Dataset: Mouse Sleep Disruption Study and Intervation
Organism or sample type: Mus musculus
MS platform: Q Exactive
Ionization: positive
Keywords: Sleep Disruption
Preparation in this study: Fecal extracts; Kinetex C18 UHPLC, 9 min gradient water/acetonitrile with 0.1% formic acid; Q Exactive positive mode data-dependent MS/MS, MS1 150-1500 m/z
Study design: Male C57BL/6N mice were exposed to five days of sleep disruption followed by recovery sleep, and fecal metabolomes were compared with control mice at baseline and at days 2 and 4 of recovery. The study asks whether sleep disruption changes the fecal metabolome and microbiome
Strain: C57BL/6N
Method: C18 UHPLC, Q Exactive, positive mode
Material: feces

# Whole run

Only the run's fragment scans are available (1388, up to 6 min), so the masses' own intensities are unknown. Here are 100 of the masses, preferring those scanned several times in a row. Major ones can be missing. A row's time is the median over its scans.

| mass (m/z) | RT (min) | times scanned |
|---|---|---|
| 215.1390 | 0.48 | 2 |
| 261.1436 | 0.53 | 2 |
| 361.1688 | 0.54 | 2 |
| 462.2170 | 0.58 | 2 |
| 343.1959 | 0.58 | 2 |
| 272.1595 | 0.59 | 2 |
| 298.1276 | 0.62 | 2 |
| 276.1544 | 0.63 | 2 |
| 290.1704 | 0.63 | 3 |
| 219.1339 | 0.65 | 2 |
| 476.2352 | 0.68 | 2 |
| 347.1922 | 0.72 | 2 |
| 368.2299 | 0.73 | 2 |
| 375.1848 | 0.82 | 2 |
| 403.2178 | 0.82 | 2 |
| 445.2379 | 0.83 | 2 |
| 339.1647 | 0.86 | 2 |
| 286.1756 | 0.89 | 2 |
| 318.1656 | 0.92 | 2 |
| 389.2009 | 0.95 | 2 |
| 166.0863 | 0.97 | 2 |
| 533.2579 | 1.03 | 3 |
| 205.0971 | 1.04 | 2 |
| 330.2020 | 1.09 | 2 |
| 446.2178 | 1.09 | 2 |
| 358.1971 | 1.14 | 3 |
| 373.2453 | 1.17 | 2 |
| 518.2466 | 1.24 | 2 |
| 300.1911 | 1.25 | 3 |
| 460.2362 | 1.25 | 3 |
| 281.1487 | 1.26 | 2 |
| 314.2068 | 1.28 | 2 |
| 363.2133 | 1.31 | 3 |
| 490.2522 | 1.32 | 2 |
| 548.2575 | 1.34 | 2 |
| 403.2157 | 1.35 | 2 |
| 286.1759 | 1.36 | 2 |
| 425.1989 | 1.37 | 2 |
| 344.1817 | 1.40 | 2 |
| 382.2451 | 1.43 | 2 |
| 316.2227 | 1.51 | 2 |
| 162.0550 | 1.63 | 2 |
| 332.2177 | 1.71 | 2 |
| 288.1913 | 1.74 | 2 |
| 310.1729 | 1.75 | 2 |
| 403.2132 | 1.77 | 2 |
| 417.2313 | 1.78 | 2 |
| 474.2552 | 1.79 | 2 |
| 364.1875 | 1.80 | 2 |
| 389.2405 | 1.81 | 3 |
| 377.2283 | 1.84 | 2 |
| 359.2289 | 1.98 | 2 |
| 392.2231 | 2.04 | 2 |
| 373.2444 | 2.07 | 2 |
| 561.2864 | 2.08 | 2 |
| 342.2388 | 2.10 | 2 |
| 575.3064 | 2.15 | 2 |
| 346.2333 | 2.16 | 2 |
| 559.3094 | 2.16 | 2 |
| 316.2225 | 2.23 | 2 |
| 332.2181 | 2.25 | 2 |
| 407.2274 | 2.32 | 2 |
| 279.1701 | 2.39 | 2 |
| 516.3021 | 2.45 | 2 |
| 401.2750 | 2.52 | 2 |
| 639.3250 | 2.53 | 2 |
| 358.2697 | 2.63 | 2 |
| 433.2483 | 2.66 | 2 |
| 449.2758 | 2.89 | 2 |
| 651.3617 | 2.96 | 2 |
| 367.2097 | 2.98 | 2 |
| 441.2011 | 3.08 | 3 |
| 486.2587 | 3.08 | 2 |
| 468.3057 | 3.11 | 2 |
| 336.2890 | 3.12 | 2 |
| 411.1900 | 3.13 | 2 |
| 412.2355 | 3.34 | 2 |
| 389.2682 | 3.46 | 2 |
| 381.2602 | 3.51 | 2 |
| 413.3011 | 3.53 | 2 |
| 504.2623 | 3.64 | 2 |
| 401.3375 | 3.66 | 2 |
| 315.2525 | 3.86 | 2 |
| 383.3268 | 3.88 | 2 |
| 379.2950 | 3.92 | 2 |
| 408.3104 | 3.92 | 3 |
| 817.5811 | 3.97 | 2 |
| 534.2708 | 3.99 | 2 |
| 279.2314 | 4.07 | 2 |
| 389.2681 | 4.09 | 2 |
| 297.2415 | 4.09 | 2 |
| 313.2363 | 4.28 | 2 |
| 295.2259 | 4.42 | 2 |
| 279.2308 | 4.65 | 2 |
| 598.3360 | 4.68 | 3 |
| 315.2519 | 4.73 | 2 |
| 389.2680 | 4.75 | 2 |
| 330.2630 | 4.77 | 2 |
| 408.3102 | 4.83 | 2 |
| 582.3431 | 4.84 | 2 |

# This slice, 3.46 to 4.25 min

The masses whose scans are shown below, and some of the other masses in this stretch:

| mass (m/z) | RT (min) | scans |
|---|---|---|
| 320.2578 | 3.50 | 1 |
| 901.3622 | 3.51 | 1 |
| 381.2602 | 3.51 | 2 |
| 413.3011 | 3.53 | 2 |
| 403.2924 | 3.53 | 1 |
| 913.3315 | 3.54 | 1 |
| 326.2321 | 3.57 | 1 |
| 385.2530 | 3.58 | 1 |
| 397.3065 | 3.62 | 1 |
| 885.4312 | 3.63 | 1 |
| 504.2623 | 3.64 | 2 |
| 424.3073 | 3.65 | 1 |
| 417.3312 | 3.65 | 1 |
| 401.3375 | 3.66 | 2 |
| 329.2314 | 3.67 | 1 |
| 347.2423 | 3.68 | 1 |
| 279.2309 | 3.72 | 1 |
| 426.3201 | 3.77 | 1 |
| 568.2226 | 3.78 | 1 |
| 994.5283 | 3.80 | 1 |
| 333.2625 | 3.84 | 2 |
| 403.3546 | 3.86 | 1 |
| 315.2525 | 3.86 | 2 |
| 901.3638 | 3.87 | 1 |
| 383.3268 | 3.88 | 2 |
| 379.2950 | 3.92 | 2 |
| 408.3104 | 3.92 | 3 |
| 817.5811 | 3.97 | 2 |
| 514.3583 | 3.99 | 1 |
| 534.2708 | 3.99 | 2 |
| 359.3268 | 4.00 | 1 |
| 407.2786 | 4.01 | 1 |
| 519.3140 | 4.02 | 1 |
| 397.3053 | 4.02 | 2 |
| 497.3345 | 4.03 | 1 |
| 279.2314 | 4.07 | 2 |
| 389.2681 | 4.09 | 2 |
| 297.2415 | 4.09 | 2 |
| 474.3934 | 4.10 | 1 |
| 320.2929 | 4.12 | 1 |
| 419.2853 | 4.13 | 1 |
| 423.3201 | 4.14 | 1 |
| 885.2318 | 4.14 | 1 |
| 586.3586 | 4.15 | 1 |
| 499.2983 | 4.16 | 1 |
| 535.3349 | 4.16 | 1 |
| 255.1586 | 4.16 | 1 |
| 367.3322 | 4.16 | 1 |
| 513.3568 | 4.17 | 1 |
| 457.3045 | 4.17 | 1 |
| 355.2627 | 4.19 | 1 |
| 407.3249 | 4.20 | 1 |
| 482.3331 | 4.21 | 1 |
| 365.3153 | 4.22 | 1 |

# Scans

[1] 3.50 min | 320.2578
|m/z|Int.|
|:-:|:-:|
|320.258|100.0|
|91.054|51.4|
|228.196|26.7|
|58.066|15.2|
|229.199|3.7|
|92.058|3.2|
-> Ion C20H34NO2+, likely [M]+ of C20H34NO2; structure open.
Peak formulas, by exact mass:
320.258 C20H34NO2+ precursor
228.196 C13H26NO2+ loss of C7H8
91.054 C7H7+
58.066 C3H8N+
Structure candidates for C20H34NO2 [M]+, most likely first:
17% C[N+](C)(CCCCCCCCCCC(=O)O)Cc1ccccc1 (in silico)
83% other

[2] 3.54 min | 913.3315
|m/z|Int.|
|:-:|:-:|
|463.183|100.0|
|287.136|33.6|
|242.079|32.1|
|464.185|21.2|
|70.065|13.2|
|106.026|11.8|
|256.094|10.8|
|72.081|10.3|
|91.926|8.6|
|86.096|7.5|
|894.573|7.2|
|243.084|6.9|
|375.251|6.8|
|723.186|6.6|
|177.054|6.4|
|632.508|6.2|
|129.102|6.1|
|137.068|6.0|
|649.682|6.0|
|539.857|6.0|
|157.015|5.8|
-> Fragments with one fitting formula: 86.096 C5H12N+, 72.081 C4H10N+, 70.065 C4H8N+.

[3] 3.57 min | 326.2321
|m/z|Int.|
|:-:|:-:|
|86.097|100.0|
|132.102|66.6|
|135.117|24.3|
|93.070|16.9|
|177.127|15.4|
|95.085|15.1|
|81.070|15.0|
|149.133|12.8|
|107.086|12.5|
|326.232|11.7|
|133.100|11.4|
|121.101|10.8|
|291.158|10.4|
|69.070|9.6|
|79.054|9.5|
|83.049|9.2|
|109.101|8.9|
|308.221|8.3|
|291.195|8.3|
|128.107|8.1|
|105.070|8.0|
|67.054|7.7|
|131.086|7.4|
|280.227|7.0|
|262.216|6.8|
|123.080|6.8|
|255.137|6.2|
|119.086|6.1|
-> Composition C18H32NO4+; not identified further.
Peak formulas, by exact mass:
326.232 C18H32NO4+ precursor
308.221 C18H30NO3+ loss of H2O
291.195 C18H27O3+ loss of H2O + NH3
280.227 C17H30NO2+ loss of CH2O2
262.216 C17H28NO+ loss of CH2O2 + H2O
177.127 C12H17O+
149.133 C11H17+
135.117 C10H15+
133.100 C10H13+
132.102 C6H14NO2+
131.086 C10H11+
128.107 C7H14NO+
123.080 C8H11O+
121.101 C9H13+
119.086 C9H11+
109.101 C8H13+
107.086 C8H11+
105.070 C8H9+
95.085 C7H11+
93.070 C7H9+
86.097 C5H12N+
83.049 C5H7O+
81.070 C6H9+
79.054 C6H7+
69.070 C5H9+
67.054 C5H7+

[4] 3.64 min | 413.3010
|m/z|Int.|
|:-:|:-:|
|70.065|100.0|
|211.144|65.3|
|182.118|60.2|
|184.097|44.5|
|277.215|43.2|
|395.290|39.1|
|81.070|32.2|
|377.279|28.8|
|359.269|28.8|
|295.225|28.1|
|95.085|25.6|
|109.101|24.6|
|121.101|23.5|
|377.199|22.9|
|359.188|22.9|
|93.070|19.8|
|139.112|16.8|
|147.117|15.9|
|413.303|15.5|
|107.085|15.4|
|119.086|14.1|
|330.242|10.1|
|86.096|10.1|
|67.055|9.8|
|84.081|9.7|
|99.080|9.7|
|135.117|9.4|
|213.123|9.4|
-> Tentative composition C22H41N2O5+.
Peak formulas, by exact mass:
413.303 C22H41N2O5+ precursor
395.290 C22H39N2O4+ loss of H2O
377.279 C22H37N2O3+ loss of 2 H2O
359.269 C22H35N2O2+ loss of 3 H2O
330.242 C21H32NO2+
295.225 C18H31O3+
277.215 C18H29O2+
213.123 C10H17N2O3+
211.144 C11H19N2O2+
184.097 C9H14NO3+
182.118 C10H16NO2+
147.117 C11H15+
139.112 C9H15O+
135.117 C10H15+
121.101 C9H13+
119.086 C9H11+
109.101 C8H13+
107.085 C8H11+
99.080 C6H11O+
95.085 C7H11+
93.070 C7H9+
86.096 C5H12N+
84.081 C5H10N+
81.070 C6H9+
70.065 C4H8N+
67.055 C5H7+

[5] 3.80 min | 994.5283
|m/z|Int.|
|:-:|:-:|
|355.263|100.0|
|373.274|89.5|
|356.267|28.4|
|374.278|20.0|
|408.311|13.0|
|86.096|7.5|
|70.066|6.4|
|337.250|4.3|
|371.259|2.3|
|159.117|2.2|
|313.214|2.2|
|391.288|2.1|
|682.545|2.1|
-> Fragments with one fitting formula: 86.096 C5H12N+, 70.066 C4H8N+.

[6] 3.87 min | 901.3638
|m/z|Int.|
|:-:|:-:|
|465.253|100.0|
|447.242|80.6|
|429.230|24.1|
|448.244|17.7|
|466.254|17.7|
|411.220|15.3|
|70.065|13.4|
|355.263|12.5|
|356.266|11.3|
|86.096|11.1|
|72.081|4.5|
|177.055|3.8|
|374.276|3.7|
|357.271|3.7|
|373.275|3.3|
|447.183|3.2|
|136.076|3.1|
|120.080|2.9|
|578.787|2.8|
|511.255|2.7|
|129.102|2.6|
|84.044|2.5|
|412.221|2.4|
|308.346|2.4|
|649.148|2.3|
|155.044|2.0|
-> Ion C48H54N4NaO12+, likely [M+Na]+ of C48H54N4O12; structure open. This ion alone may not settle the call.
Peak formulas, by exact mass:
356.266 C20H35N3NaO+
355.263 C24H35O2+
86.096 C5H12N+
72.081 C4H10N+
70.065 C4H8N+

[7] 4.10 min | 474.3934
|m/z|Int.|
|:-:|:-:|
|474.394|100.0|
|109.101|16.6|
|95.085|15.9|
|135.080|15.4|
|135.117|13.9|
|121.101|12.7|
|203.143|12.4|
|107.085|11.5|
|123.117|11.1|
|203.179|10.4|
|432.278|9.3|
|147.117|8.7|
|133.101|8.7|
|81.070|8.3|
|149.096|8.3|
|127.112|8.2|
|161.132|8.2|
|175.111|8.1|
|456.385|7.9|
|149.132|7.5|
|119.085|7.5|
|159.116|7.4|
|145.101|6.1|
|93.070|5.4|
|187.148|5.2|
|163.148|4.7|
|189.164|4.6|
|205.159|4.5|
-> Composition C30H52NO3+; not identified further.
Peak formulas, by exact mass:
474.394 C30H52NO3+ precursor
456.385 C30H50NO2+ loss of H2O
205.159 C14H21O+
203.179 C15H23+
203.143 C14H19O+
189.164 C14H21+
187.148 C14H19+
175.111 C12H15O+
163.148 C12H19+
161.132 C12H17+
159.116 C12H15+
149.132 C11H17+
149.096 C10H13O+
147.117 C11H15+
145.101 C11H13+
135.117 C10H15+
135.080 C9H11O+
133.101 C10H13+
127.112 C8H15O+
123.117 C9H15+
121.101 C9H13+
119.085 C9H11+
109.101 C8H13+
107.085 C8H11+
95.085 C7H11+
93.070 C7H9+
81.070 C6H9+

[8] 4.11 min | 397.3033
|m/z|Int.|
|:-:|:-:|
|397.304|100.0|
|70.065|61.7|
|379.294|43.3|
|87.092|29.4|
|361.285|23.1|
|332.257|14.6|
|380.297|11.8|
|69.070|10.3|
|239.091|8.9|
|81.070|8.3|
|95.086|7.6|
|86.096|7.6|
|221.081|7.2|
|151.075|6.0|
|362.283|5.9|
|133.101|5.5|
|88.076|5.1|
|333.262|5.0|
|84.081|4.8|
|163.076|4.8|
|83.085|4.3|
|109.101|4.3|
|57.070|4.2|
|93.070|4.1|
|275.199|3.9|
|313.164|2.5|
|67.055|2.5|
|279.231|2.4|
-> Tentative composition C22H41N2O4+.
Peak formulas, by exact mass:
397.304 C22H41N2O4+ precursor
379.294 C22H39N2O3+ loss of H2O
361.285 C22H37N2O2+ loss of 2 H2O
332.257 C21H34NO2+
163.076 C10H11O2+
151.075 C9H11O2+
133.101 C10H13+
109.101 C8H13+
95.086 C7H11+
93.070 C7H9+
88.076 C4H10NO+
87.092 C4H11N2+
86.096 C5H12N+
84.081 C5H10N+
83.085 C6H11+
81.070 C6H9+
70.065 C4H8N+
69.070 C5H9+
57.070 C4H9+

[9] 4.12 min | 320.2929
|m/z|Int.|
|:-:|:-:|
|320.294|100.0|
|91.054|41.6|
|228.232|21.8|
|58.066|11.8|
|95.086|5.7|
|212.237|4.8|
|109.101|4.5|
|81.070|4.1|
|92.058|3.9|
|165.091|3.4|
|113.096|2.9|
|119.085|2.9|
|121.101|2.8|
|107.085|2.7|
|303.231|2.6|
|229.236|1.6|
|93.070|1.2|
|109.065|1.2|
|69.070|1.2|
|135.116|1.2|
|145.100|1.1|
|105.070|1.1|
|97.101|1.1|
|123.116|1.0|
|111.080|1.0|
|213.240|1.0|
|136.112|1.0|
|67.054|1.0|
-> Ion C21H38NO+, likely [M]+ of C21H38NO; structure open. Likely class: Benzene and substituted derivatives.
Peak formulas, by exact mass:
320.294 C21H38NO+ precursor
228.232 C14H30NO+ loss of C7H8
212.237 C14H30N+
121.101 C9H13+
119.085 C9H11+
113.096 C7H13O+
109.101 C8H13+
107.085 C8H11+
95.086 C7H11+
91.054 C7H7+
81.070 C6H9+
58.066 C3H8N+
Structure candidates for C21H38NO [M]+, most likely first:
48% benzyl-(12-hydroxydodecyl)-dimethylazanium, C[N+](C)(CCCCCCCCCCCCO)Cc1ccccc1
12% benzyl-(2-hydroxydodecyl)-dimethylazanium, CCCCCCCCCCC(O)C[N+](C)(C)Cc1ccccc1
10% benzyl-(11-hydroxydodecyl)-dimethylazanium, CC(O)CCCCCCCCCC[N+](C)(C)Cc1ccccc1
30% other

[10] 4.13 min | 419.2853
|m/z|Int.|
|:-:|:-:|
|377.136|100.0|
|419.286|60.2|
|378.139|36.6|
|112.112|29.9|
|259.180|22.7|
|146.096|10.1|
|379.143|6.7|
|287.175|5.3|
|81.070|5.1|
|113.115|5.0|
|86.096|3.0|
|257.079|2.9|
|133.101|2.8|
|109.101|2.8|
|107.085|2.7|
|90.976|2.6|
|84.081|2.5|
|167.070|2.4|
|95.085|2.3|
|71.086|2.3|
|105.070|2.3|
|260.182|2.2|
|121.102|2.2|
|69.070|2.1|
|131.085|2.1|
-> Fragments with one fitting formula: 146.096 C10H12N+, 112.112 C7H14N+, 81.070 C6H9+.

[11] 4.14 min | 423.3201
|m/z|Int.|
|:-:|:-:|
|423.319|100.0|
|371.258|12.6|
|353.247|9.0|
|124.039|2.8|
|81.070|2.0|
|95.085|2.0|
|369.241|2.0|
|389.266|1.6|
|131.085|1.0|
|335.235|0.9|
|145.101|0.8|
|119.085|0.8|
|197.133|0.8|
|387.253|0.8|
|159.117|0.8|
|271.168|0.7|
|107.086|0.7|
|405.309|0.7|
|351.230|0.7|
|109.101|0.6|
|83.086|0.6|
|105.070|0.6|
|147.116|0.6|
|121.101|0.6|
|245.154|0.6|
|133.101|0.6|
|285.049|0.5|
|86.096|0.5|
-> Tentative composition C24H43N2O4+. This scan alone may not settle the call.

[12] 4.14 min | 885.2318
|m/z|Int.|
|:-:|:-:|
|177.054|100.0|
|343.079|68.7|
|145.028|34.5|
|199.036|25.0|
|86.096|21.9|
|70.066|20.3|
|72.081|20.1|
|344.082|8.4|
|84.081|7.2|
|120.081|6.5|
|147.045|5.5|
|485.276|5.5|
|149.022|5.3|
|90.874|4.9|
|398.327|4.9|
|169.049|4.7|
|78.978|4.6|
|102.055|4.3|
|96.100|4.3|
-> Fragments with one fitting formula: 86.096 C5H12N+, 84.081 C5H10N+, 72.081 C4H10N+, 70.066 C4H8N+.

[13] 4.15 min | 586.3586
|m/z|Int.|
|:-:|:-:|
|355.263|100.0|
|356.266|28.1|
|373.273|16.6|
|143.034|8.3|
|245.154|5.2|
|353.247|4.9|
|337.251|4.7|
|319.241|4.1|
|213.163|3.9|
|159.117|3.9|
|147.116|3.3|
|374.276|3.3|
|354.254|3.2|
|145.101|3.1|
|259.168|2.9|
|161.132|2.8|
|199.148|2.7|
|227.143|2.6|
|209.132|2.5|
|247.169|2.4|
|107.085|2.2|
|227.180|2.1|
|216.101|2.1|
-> Ion C30H52NO10+, likely [M+NH4]+ of C30H48O10; structure open. Some main peaks are unassigned, so the spectrum may be mixed.

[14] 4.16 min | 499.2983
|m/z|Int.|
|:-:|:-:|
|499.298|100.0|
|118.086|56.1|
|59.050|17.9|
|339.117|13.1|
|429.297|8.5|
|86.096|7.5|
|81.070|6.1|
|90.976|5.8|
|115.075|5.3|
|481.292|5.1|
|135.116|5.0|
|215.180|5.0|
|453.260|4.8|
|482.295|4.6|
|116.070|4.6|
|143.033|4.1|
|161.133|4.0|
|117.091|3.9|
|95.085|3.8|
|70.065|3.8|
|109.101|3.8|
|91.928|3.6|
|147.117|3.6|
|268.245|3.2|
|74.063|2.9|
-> Fragments with one fitting formula: 161.133 C12H17+, 147.117 C11H15+, 135.116 C10H15+, 118.086 C5H12NO2+, 116.070 C5H10NO2+, 109.101 C8H13+, 95.085 C7H11+, 86.096 C5H12N+, 81.070 C6H9+, 70.065 C4H8N+, 59.050 C3H7O+. Ranked ion formulas (unconfirmed): C25H43N2O8+, score 0.15.

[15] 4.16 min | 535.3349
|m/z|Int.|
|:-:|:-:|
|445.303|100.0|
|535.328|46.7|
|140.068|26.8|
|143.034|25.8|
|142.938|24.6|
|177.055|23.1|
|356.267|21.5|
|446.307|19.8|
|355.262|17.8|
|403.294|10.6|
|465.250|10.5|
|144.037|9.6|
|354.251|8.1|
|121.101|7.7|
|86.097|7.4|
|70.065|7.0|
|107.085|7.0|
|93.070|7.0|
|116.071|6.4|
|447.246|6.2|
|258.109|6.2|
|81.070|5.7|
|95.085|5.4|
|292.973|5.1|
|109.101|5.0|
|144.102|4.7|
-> Mass differences fit C5H8O4 to 403.294. Fragments with one fitting formula: 121.101 C9H13+, 116.071 C5H10NO2+, 109.101 C8H13+, 107.085 C8H11+, 95.085 C7H11+, 93.070 C7H9+, 86.097 C5H12N+, 81.070 C6H9+, 70.065 C4H8N+.

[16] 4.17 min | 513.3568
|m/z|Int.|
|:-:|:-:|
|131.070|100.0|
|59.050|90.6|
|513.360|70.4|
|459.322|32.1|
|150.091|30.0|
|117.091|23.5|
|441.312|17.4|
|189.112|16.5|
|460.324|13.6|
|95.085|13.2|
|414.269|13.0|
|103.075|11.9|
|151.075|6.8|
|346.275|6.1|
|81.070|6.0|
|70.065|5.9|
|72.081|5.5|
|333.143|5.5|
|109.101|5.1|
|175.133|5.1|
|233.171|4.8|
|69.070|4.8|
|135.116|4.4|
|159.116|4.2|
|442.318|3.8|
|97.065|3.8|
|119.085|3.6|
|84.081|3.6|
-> Tentative composition C32H49O5+. This scan alone may not settle the call.
Peak formulas, by exact mass:
513.360 C32H49O5+ precursor
189.112 C9H17O4+
175.133 C9H19O3+
159.116 C12H15+
151.075 C9H11O2+
135.116 C10H15+
131.070 C6H11O3+
117.091 C6H13O2+
109.101 C8H13+
103.075 C5H11O2+
95.085 C7H11+
81.070 C6H9+
69.070 C5H9+
59.050 C3H7O+

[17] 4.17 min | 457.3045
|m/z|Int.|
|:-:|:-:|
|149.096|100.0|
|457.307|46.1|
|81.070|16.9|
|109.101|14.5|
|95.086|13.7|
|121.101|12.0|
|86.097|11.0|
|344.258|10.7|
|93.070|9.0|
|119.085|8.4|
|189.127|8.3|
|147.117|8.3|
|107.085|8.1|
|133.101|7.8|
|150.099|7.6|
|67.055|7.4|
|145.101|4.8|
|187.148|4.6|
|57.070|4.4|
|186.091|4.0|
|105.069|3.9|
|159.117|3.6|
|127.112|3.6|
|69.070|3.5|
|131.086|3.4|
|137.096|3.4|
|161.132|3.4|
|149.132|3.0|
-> Fragments with one fitting formula: 149.096 C10H13O+, 147.117 C11H15+, 133.101 C10H13+, 121.101 C9H13+, 119.085 C9H11+, 109.101 C8H13+, 107.085 C8H11+, 95.086 C7H11+, 93.070 C7H9+, 86.097 C5H12N+, 81.070 C6H9+, 67.055 C5H7+. Ranked ion formulas (unconfirmed): C27H41N2O4+, score 0.41.

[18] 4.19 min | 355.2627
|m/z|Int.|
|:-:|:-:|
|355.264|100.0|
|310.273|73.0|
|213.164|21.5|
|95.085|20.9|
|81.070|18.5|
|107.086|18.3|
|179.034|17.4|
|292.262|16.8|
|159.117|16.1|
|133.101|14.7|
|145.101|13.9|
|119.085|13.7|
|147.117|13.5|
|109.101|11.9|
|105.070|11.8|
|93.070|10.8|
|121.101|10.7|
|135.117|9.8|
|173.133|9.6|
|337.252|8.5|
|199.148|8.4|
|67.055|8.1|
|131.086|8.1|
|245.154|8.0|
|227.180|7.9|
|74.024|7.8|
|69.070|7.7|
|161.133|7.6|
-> Composition C24H35O2+; not identified further.
Peak formulas, by exact mass:
355.264 C24H35O2+ precursor
337.252 C24H33O+ loss of H2O
245.154 C16H21O2+
227.180 C17H23+
213.164 C16H21+
199.148 C15H19+
173.133 C13H17+
161.133 C12H17+
159.117 C12H15+
147.117 C11H15+
145.101 C11H13+
135.117 C10H15+
133.101 C10H13+
131.086 C10H11+
121.101 C9H13+
119.085 C9H11+
109.101 C8H13+
107.086 C8H11+
105.070 C8H9+
95.085 C7H11+
93.070 C7H9+
81.070 C6H9+
69.070 C5H9+
67.055 C5H7+

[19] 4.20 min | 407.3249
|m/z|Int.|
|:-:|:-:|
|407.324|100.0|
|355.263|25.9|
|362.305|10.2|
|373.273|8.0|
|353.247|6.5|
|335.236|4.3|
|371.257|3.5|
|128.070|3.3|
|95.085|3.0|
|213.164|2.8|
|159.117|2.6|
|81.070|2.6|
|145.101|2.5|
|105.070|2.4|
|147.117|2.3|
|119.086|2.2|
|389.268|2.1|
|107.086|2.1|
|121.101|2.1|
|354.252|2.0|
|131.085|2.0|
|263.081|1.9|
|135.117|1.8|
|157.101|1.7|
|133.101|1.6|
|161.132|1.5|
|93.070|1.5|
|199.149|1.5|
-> Mass differences fit CH3NO to 362.305. Fragments with one fitting formula: 161.132 C12H17+, 159.117 C12H15+, 157.101 C12H13+, 147.117 C11H15+, 145.101 C11H13+, 135.117 C10H15+, 133.101 C10H13+, 131.085 C10H11+, 121.101 C9H13+, 119.086 C9H11+, 107.086 C8H11+, 105.070 C8H9+, 95.085 C7H11+, 93.070 C7H9+, 81.070 C6H9+. Ranked ion formulas (unconfirmed): C24H43N2O3+, score 0.08.

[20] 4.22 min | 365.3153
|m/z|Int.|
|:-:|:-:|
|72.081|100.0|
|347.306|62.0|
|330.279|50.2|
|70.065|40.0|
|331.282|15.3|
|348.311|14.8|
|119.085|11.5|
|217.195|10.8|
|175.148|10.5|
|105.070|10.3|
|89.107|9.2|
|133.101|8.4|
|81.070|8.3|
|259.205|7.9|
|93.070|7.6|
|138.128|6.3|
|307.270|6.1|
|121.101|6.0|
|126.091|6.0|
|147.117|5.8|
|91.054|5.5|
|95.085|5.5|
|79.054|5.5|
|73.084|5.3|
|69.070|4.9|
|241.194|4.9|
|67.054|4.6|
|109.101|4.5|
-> A weak lead: FA 18:3;O amide of putrescine, C22H40N2O2, [M+H]+.
Peak formulas, by exact mass:
347.306 C22H39N2O+ loss of H2O
330.279 C22H36NO+ loss of H2O + NH3
217.195 C16H25+
175.148 C13H19+
147.117 C11H15+
138.128 C9H16N+
133.101 C10H13+
126.091 C7H12NO+
121.101 C9H13+
119.085 C9H11+
109.101 C8H13+
105.070 C8H9+
95.085 C7H11+
93.070 C7H9+
91.054 C7H7+
89.107 C4H13N2+
81.070 C6H9+
79.054 C6H7+
72.081 C4H10N+
70.065 C4H8N+
69.070 C5H9+
67.054 C5H7+

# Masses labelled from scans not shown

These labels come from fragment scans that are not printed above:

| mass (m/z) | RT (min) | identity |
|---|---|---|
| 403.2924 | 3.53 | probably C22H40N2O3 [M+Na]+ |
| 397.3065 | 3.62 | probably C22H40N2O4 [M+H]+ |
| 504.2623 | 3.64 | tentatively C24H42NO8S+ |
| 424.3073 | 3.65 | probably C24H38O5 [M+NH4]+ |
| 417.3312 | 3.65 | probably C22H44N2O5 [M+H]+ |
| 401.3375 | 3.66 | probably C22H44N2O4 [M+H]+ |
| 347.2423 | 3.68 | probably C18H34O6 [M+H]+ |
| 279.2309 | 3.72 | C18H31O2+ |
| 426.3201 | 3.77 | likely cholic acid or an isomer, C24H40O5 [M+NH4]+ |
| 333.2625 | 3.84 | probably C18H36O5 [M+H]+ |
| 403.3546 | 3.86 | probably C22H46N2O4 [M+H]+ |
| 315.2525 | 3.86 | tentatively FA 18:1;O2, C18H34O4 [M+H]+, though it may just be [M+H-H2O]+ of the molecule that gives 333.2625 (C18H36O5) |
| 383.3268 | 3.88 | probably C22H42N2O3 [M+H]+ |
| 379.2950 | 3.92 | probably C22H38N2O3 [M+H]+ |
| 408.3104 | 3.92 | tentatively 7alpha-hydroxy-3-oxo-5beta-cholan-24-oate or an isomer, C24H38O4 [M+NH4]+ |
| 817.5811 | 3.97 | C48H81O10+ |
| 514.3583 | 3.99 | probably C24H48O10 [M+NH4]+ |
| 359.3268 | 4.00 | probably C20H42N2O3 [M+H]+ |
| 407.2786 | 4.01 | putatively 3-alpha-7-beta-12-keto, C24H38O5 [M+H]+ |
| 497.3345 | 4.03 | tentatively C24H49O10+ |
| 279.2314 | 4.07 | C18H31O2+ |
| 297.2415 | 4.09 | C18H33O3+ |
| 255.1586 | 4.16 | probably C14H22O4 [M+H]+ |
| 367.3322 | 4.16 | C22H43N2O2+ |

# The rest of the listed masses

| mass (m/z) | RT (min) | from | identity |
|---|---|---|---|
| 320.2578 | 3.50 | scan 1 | probably C20H34NO2 [M]+ |
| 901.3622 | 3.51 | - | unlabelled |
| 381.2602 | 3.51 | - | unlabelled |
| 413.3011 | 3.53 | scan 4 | tentatively C22H41N2O5+ |
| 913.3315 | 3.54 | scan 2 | unlabelled |
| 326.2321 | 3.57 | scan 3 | C18H32NO4+ |
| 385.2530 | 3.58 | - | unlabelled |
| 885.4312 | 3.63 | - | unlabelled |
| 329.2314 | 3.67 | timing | probably [M+H-H2O]+ of the molecule that gives 347.2423 (C18H34O6) |
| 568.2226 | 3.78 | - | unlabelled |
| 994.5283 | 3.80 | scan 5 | unlabelled |
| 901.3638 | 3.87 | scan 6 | probably C48H54N4O12 [M+Na]+ |
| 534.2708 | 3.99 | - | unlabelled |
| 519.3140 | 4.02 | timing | probably [M+Na]+ of the molecule that gives 514.3583 (C24H48O10) |
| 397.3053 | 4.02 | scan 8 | tentatively C22H41N2O4+ |
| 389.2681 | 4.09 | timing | probably [M+H-H2O]+ of the molecule that gives 407.2786 (putatively 3-alpha-7-beta-12-keto) |
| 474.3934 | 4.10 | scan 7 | C30H52NO3+ |
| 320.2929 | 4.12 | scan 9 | probably C21H38NO [M]+ |
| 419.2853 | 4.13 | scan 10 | unlabelled |
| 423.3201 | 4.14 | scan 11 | tentatively C24H43N2O4+ |
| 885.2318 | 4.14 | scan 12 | unlabelled |
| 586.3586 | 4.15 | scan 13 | probably C30H48O10 [M+NH4]+ (the spectrum may be mixed) |
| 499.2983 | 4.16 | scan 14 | unlabelled |
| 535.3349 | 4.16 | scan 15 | unlabelled |
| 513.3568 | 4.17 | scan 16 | tentatively C32H49O5+ |
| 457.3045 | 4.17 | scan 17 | unlabelled |
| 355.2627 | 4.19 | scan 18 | C24H35O2+ |
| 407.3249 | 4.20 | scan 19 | unlabelled |
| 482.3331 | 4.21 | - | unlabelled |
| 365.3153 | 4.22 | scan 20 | tentatively FA 18:3;O amide of putrescine, C22H40N2O2 [M+H]+ |

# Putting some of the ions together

- At 3.68 min, 2 masses probably come from one molecule, C18H34O6: 347.2423 [M+H]+ and 329.2314 [M+H-H2O]+.
- At 3.99 min, 2 masses probably come from one molecule, C24H48O10: 514.3583 [M+NH4]+ and 519.3140 [M+Na]+.
- At 4.01 min, 2 masses probably come from one molecule, putatively 3-alpha-7-beta-12-keto (C24H38O5): 407.2786 [M+H]+ and 389.2681 [M+H-H2O]+.